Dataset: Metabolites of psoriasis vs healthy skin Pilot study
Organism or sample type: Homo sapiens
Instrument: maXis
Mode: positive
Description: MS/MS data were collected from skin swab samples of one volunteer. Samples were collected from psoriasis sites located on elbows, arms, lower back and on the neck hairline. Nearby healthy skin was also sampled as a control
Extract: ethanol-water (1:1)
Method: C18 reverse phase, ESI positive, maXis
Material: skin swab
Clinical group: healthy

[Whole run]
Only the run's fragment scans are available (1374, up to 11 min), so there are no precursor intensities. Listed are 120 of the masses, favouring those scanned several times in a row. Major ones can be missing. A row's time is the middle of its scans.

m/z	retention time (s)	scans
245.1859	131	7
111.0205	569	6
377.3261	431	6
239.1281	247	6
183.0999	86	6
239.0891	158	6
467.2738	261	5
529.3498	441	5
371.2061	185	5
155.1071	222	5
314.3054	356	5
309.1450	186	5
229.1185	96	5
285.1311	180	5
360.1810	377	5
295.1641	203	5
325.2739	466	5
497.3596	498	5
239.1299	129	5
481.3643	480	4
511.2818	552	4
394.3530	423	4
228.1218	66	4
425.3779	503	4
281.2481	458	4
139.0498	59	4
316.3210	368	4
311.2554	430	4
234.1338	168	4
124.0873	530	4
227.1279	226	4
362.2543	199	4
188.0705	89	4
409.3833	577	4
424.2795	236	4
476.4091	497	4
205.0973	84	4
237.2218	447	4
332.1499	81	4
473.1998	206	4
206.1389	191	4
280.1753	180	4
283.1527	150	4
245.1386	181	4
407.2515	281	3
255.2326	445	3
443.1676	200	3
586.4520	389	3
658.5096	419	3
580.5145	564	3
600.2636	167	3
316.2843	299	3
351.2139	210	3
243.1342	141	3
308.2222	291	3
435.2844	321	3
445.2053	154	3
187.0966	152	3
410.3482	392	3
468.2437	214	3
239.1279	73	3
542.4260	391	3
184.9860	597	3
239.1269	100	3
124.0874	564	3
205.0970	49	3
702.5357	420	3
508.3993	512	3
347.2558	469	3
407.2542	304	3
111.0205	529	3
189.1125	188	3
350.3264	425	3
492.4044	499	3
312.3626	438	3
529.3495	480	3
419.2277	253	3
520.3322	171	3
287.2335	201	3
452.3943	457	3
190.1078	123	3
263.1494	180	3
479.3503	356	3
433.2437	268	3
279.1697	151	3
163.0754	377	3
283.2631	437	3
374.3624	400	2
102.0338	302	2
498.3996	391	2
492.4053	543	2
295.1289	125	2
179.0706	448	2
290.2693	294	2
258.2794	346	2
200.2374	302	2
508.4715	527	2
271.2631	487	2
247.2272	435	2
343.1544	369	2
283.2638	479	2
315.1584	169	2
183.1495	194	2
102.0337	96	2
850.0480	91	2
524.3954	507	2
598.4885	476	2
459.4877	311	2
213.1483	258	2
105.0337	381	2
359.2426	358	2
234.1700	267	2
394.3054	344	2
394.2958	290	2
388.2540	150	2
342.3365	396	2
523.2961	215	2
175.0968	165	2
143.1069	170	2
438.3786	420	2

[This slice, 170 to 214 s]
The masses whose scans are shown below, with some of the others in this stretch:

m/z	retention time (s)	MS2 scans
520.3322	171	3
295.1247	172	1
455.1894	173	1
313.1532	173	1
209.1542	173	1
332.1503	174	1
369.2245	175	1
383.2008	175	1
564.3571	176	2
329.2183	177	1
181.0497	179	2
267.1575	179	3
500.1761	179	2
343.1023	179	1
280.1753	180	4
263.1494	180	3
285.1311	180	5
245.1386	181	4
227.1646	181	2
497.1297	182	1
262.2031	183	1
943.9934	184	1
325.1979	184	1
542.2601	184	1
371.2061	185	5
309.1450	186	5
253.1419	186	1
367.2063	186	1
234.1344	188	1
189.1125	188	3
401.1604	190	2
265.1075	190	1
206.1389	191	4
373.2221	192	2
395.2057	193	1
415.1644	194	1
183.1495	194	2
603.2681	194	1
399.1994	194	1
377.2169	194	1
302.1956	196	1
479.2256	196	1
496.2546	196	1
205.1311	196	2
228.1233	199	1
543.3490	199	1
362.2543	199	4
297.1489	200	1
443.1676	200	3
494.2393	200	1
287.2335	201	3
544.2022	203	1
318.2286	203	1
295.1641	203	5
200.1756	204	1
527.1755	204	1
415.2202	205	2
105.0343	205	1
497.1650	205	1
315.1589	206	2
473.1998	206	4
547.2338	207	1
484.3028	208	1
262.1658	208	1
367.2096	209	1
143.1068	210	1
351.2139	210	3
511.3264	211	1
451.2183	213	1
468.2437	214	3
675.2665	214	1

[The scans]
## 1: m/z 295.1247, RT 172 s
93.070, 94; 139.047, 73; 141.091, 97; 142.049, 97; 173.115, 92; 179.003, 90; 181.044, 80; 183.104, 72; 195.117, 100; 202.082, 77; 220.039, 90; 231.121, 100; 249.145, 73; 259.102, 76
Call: Precursor loses 2 H2O to 259.102. Small ions: 142.049 C6H8NO3+, 93.070 C7H9+.

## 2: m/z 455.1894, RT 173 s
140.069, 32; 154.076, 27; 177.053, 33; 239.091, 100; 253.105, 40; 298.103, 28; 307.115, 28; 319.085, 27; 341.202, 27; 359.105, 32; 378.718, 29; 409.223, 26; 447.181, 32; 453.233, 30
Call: Tentative composition C20H32NaO10+. This scan alone may not settle the call. Much of the strong signal is not assigned to this ion.

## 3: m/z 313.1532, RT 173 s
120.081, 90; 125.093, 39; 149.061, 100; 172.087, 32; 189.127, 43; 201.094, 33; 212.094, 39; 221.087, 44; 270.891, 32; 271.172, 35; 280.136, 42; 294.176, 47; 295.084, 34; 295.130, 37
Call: Small ions: 120.081 C8H10N+.

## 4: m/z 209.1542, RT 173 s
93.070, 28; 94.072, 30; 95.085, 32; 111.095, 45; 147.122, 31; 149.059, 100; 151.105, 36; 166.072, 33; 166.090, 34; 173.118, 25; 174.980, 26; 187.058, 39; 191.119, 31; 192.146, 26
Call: Assigned ions: 95.085 C7H11+, 93.070 C7H9+. Tentative composition C13H21O2+. Much of the strong signal is not assigned to this ion.

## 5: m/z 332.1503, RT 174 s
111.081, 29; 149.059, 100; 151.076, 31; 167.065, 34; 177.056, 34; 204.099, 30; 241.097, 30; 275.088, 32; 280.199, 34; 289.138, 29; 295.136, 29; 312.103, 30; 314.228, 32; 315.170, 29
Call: Fragments: 151.076 C9H11O2+, 149.059 C9H9O2+, 111.081 C7H11O+. Tentative composition C18H22NO5+. Much of the strong signal is not assigned to this ion.

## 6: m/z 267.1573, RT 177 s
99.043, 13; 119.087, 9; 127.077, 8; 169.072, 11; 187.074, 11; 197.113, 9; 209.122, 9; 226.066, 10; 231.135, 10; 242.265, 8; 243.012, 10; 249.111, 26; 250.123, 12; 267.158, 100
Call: Small ions: 169.072 C6H9N4O2+.

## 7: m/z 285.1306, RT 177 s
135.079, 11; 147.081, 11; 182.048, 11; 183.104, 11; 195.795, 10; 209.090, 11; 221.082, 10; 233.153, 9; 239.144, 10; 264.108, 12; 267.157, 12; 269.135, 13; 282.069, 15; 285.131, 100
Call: Ion formula C12H22NaO6+; adduct and structure open. This ion alone may not settle the call.

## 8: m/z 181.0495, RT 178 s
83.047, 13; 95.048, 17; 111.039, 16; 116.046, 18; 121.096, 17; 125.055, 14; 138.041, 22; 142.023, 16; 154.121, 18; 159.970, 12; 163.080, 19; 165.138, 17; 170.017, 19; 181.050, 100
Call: Precursor loses C3H2O3 to 95.048. Ion formula C9H9O4+; adduct and structure open. This scan alone may not settle the call. Much of the strong signal is not assigned to this ion.

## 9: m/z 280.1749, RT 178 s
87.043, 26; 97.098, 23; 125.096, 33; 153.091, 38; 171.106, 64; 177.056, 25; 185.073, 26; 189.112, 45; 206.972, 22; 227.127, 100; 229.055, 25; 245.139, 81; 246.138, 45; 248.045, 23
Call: Precursor loses C3H9NO2 to 189.112. Ion formula C12H26NO6+; adduct and structure open. This scan alone may not settle the call. Much of the strong signal is not assigned to this ion.

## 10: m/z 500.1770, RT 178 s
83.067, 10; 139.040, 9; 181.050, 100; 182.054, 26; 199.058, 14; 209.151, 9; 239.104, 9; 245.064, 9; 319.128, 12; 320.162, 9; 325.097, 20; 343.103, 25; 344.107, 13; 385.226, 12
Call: Likely formula C22H26O12 ([M+NH4]+, ion C22H30NO12+). Class: Tannins. This scan alone may not settle the call.
Structure candidates for C22H26O12 [M+NH4]+, most likely first: 4-Hydroxy-2-methoxyphenol 1-O-(6-O-syringoyl)glucoside, COc1cc(O)ccc1OC1OC(COC(=O)c2cc(OC)c(O)c(OC)c2)C(O)C(O)C1O (21%); COc1cc(OC2OC(COC(=O)c3cc(OC)c(O)c(OC)c3)C(O)C(O)C2O)ccc1O (10%); not listed (69%)

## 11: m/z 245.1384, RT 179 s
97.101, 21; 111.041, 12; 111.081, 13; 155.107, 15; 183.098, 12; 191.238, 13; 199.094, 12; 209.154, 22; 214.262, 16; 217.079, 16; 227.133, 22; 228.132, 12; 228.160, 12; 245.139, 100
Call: Small ions: 155.107 C9H15O2+, 97.101 C7H13+.

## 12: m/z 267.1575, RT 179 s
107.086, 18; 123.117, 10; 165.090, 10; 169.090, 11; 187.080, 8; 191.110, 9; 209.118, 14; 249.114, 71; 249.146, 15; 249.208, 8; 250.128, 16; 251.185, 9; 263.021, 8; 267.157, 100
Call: Precursor loses H2O to 249.146. Small ions: 123.117 C9H15+.

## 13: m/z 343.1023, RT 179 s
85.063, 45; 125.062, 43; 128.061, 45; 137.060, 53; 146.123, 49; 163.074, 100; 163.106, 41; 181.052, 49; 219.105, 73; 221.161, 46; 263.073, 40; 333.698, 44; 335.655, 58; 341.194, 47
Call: Tentative composition C15H19O9+. This scan alone may not settle the call. Much of the strong signal is not assigned to this ion.

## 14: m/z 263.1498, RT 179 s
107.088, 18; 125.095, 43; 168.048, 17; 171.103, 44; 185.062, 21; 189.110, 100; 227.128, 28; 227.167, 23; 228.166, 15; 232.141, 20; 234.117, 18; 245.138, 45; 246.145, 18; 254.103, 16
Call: Precursor loses H2O to 245.138, 2 H2O to 227.128. Ion formula C12H23O6+; adduct and structure open. This scan alone may not settle the call. Much of the strong signal is not assigned to this ion.

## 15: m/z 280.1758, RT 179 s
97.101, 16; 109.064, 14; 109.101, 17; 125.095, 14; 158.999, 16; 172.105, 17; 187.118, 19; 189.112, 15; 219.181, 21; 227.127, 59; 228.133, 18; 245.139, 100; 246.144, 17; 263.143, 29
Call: Precursor loses H2O + NH3 to 245.139, C3H9NO2 to 189.112. Assigned ions: 245.139 C12H21O5+, 227.127 C12H19O4+. Tentative composition C12H26NO6+.

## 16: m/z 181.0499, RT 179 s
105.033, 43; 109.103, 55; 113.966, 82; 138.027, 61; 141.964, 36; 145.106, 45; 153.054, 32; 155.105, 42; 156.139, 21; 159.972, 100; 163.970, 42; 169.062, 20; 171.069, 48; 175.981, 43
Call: Precursor loses CO to 153.054.

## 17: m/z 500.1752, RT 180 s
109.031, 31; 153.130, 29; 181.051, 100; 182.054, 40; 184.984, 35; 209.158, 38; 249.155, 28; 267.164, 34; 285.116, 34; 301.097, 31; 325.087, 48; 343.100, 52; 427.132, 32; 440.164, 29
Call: Tentative composition C22H30NO12+. This scan alone may not settle the call.

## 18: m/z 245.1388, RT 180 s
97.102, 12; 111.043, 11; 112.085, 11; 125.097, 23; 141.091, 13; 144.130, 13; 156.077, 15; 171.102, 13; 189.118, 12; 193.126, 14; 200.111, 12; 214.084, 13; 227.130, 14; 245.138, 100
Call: Tentative composition C12H21O5+.

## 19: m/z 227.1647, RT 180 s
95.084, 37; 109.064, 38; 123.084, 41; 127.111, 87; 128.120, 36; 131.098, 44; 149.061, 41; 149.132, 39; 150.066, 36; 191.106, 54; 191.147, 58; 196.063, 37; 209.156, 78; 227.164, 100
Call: Assigned ions: 149.132 C11H17+, 127.111 C8H15O+, 109.064 C7H9O+. Ion formula C13H23O3+; adduct and structure open. Much of the strong signal is not assigned to this ion.

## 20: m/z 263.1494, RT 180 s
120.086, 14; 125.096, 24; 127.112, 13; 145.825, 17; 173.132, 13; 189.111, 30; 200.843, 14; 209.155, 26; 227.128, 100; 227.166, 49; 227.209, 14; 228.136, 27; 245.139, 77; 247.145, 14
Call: Precursor loses H2O to 245.139, 2 H2O to 227.128. Fragment formulas: 245.139 C12H21O5+, 227.128 C12H19O4+, 189.111 C9H17O4+. Ion formula C12H23O6+; adduct and structure open.

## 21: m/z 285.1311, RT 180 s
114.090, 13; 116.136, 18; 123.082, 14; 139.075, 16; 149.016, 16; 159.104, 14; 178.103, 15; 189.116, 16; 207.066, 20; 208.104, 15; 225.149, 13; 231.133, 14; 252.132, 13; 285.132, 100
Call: Ion formula C12H22NaO6+; adduct and structure open. This ion alone may not settle the call. Much of the strong signal is not assigned to this ion.

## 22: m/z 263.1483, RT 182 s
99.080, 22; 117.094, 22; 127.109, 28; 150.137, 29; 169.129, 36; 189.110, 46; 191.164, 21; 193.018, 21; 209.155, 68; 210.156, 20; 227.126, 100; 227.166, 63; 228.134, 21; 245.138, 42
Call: Precursor loses H2O to 245.138, 2 H2O to 227.126. Ion formula C12H23O6+; adduct and structure open. This scan alone may not settle the call. Much of the strong signal is not assigned to this ion.

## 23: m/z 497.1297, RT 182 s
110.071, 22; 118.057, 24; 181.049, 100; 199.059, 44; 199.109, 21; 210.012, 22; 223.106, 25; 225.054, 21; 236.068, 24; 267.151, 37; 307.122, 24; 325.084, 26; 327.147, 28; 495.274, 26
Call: Small ions: 110.071 C5H8N3+.

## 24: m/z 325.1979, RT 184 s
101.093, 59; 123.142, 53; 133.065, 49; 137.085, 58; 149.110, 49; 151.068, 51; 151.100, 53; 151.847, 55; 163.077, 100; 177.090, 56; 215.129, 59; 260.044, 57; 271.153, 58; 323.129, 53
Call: Unassigned.

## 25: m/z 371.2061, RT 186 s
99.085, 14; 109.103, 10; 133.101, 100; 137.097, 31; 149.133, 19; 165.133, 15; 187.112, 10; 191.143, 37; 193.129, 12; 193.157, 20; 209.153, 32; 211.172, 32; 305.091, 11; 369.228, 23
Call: Assigned product ions: 191.143 C13H19O+, 133.101 C10H13+. Ion formula C19H31O7+; adduct and structure open.

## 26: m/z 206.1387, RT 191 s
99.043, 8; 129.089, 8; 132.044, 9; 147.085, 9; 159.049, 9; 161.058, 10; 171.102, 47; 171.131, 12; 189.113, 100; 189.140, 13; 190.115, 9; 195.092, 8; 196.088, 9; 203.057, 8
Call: Fragments: 189.113 C9H17O4+, 171.102 C9H15O3+, 99.043 C5H7O2+. Ion formula C9H20NO4+; adduct and structure open.

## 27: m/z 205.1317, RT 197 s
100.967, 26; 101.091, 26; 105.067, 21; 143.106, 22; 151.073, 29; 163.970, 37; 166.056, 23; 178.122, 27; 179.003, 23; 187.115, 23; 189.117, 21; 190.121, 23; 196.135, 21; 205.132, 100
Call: Ion formula C10H18N2NaO+; adduct and structure open. This ion alone may not settle the call. Much of the strong signal is not assigned to this ion.

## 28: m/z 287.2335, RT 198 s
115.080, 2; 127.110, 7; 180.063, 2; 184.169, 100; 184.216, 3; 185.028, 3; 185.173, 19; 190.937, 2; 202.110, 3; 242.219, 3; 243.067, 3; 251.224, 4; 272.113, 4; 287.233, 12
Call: Tentative formulas, best first: C15H31N2O3+, score 0.14.

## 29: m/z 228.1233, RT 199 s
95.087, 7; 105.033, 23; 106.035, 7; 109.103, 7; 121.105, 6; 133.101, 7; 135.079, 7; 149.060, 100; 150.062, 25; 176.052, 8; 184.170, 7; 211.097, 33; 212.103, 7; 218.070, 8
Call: Precursor loses NH3 to 211.097. [M+NH4]+ of C11H14O4, probably 2-(2-Hydroxyethoxy)ethyl benzoate, O=C(OCCOCCO)c1ccccc1. Class: Benzene and substituted derivatives. This scan alone may not settle the call.
Structure candidates for C11H14O4 [M+NH4]+, most likely first: 2-(2-Hydroxyethoxy)ethyl benzoate, O=C(OCCOCCO)c1ccccc1 (71%); not listed (29%)

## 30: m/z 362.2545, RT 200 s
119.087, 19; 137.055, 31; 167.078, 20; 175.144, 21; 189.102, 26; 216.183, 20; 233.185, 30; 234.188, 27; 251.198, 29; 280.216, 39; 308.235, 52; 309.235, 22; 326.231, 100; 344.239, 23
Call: Tentative composition C18H36NO6+. This scan alone may not settle the call. Much of the strong signal is not assigned to this ion.

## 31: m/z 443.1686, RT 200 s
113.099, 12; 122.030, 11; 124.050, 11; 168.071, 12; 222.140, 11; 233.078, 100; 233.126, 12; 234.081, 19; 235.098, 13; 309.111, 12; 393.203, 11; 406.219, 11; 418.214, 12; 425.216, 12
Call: Comes out with scan 29, and together they fit one molecule, C11H14O4, as [M+NH4]+ there and [2M+Na]+ here. That would make the ion C22H28NaO8+.

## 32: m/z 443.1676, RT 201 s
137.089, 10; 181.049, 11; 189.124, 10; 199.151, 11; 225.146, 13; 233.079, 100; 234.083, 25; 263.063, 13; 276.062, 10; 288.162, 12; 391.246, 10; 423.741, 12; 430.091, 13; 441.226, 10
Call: Comes out with scan 29, and the two masses fit one molecule, C11H14O4, as [M+NH4]+ there and [2M+Na]+ here. So this ion is probably C22H28NaO8+.

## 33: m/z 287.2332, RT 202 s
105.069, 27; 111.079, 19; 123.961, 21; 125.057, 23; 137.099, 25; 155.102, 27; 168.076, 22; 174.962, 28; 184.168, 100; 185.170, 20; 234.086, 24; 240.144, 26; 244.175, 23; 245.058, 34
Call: Unassigned.

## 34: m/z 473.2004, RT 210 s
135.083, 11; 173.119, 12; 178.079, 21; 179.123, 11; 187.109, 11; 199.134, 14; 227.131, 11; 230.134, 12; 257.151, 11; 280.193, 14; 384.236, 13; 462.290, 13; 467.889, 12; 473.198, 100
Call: Tentative composition C20H34NaO11+. This ion alone may not settle the call.

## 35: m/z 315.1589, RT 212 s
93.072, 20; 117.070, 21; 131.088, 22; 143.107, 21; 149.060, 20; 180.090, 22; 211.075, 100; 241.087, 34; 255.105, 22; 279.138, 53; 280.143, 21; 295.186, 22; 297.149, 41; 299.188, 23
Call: Precursor loses H2O to 297.149, 2 H2O to 279.138. Fragments: 297.149 C19H21O3+, 279.138 C19H19O2+, 211.075 C14H11O2+, 117.070 C9H9+. Likely formula C19H22O4 ([M+H]+, ion C19H23O4+). Much of the strong signal is not assigned to this ion.

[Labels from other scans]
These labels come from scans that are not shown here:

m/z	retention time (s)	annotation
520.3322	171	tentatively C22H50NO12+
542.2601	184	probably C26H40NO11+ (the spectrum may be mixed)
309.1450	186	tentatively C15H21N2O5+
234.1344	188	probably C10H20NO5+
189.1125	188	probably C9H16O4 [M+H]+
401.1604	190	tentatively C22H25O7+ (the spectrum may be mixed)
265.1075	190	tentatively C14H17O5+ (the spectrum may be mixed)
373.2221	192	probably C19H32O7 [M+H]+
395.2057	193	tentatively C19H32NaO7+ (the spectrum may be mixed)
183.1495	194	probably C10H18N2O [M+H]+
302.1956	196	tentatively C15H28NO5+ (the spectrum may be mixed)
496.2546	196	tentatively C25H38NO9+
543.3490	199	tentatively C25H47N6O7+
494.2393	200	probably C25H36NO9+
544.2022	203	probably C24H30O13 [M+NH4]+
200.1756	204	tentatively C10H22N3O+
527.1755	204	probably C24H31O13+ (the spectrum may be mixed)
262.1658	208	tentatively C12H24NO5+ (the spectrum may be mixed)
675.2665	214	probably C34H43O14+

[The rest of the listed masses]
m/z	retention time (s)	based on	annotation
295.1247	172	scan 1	unknown
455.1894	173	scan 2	tentatively C20H32NaO10+ (the spectrum may be mixed)
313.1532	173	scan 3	unknown
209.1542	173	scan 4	tentatively C13H21O2+ (the spectrum may be mixed)
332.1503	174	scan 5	tentatively C18H22NO5+ (the spectrum may be mixed)
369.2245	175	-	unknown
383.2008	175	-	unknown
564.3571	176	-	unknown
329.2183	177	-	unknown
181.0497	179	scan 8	probably C9H9O4+ (the spectrum may be mixed)
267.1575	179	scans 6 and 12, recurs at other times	unknown (perhaps background, or a peak's tail)
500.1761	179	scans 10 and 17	probably C22H26O12 [M+NH4]+
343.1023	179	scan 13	tentatively C15H19O9+ (the spectrum may be mixed)
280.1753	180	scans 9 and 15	probably C12H26NO6+ (the spectrum may be mixed)
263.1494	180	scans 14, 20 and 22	probably C12H23O6+ (the spectrum may be mixed)
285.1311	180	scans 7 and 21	probably C12H22NaO6+
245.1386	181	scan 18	tentatively C12H21O5+
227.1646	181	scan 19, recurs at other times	probably C13H23O3+ (the spectrum may be mixed) (perhaps background, or a peak's tail)
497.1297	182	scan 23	unknown
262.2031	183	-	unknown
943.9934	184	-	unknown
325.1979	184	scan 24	unknown
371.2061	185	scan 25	C19H31O7+
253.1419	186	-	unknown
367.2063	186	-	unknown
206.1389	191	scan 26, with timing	probably [M+NH4]+ of the molecule that gives 189.1125 (C9H16O4)
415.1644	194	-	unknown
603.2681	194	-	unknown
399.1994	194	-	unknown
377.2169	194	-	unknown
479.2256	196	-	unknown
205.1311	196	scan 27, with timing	probably [M+Na]+ of the molecule that gives 183.1495 (C10H18N2O)
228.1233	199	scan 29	likely 2-(2-Hydroxyethoxy)ethyl benzoate, C11H14O4 [M+NH4]+, usually a lab contaminant
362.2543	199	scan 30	tentatively C18H36NO6+ (the spectrum may be mixed)
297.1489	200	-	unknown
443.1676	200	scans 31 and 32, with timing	probably [2M+Na]+ of the molecule that gives 228.1233 (likely 2-(2-Hydroxyethoxy)ethyl benzoate), usually a lab contaminant
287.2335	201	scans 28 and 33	unknown
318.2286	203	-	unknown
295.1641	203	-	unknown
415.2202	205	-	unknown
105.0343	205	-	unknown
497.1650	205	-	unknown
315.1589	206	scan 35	probably C19H22O4 [M+H]+ (the spectrum may be mixed)
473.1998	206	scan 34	tentatively C20H34NaO11+
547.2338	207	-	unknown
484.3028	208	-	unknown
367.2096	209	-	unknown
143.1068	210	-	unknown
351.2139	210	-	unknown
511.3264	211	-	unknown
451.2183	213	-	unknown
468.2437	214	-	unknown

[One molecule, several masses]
- At 188 s, 2 masses probably come from one molecule, C9H16O4: 189.1125 [M+H]+ and 206.1389 [M+NH4]+.
- At 194 s, 2 masses probably come from one molecule, C10H18N2O: 183.1495 [M+H]+ and 205.1311 [M+Na]+.
- At 199 s, 2 masses probably come from one molecule, likely 2-(2-Hydroxyethoxy)ethyl benzoate (C11H14O4), usually a lab contaminant: 228.1233 [M+NH4]+ and 443.1676 [2M+Na]+.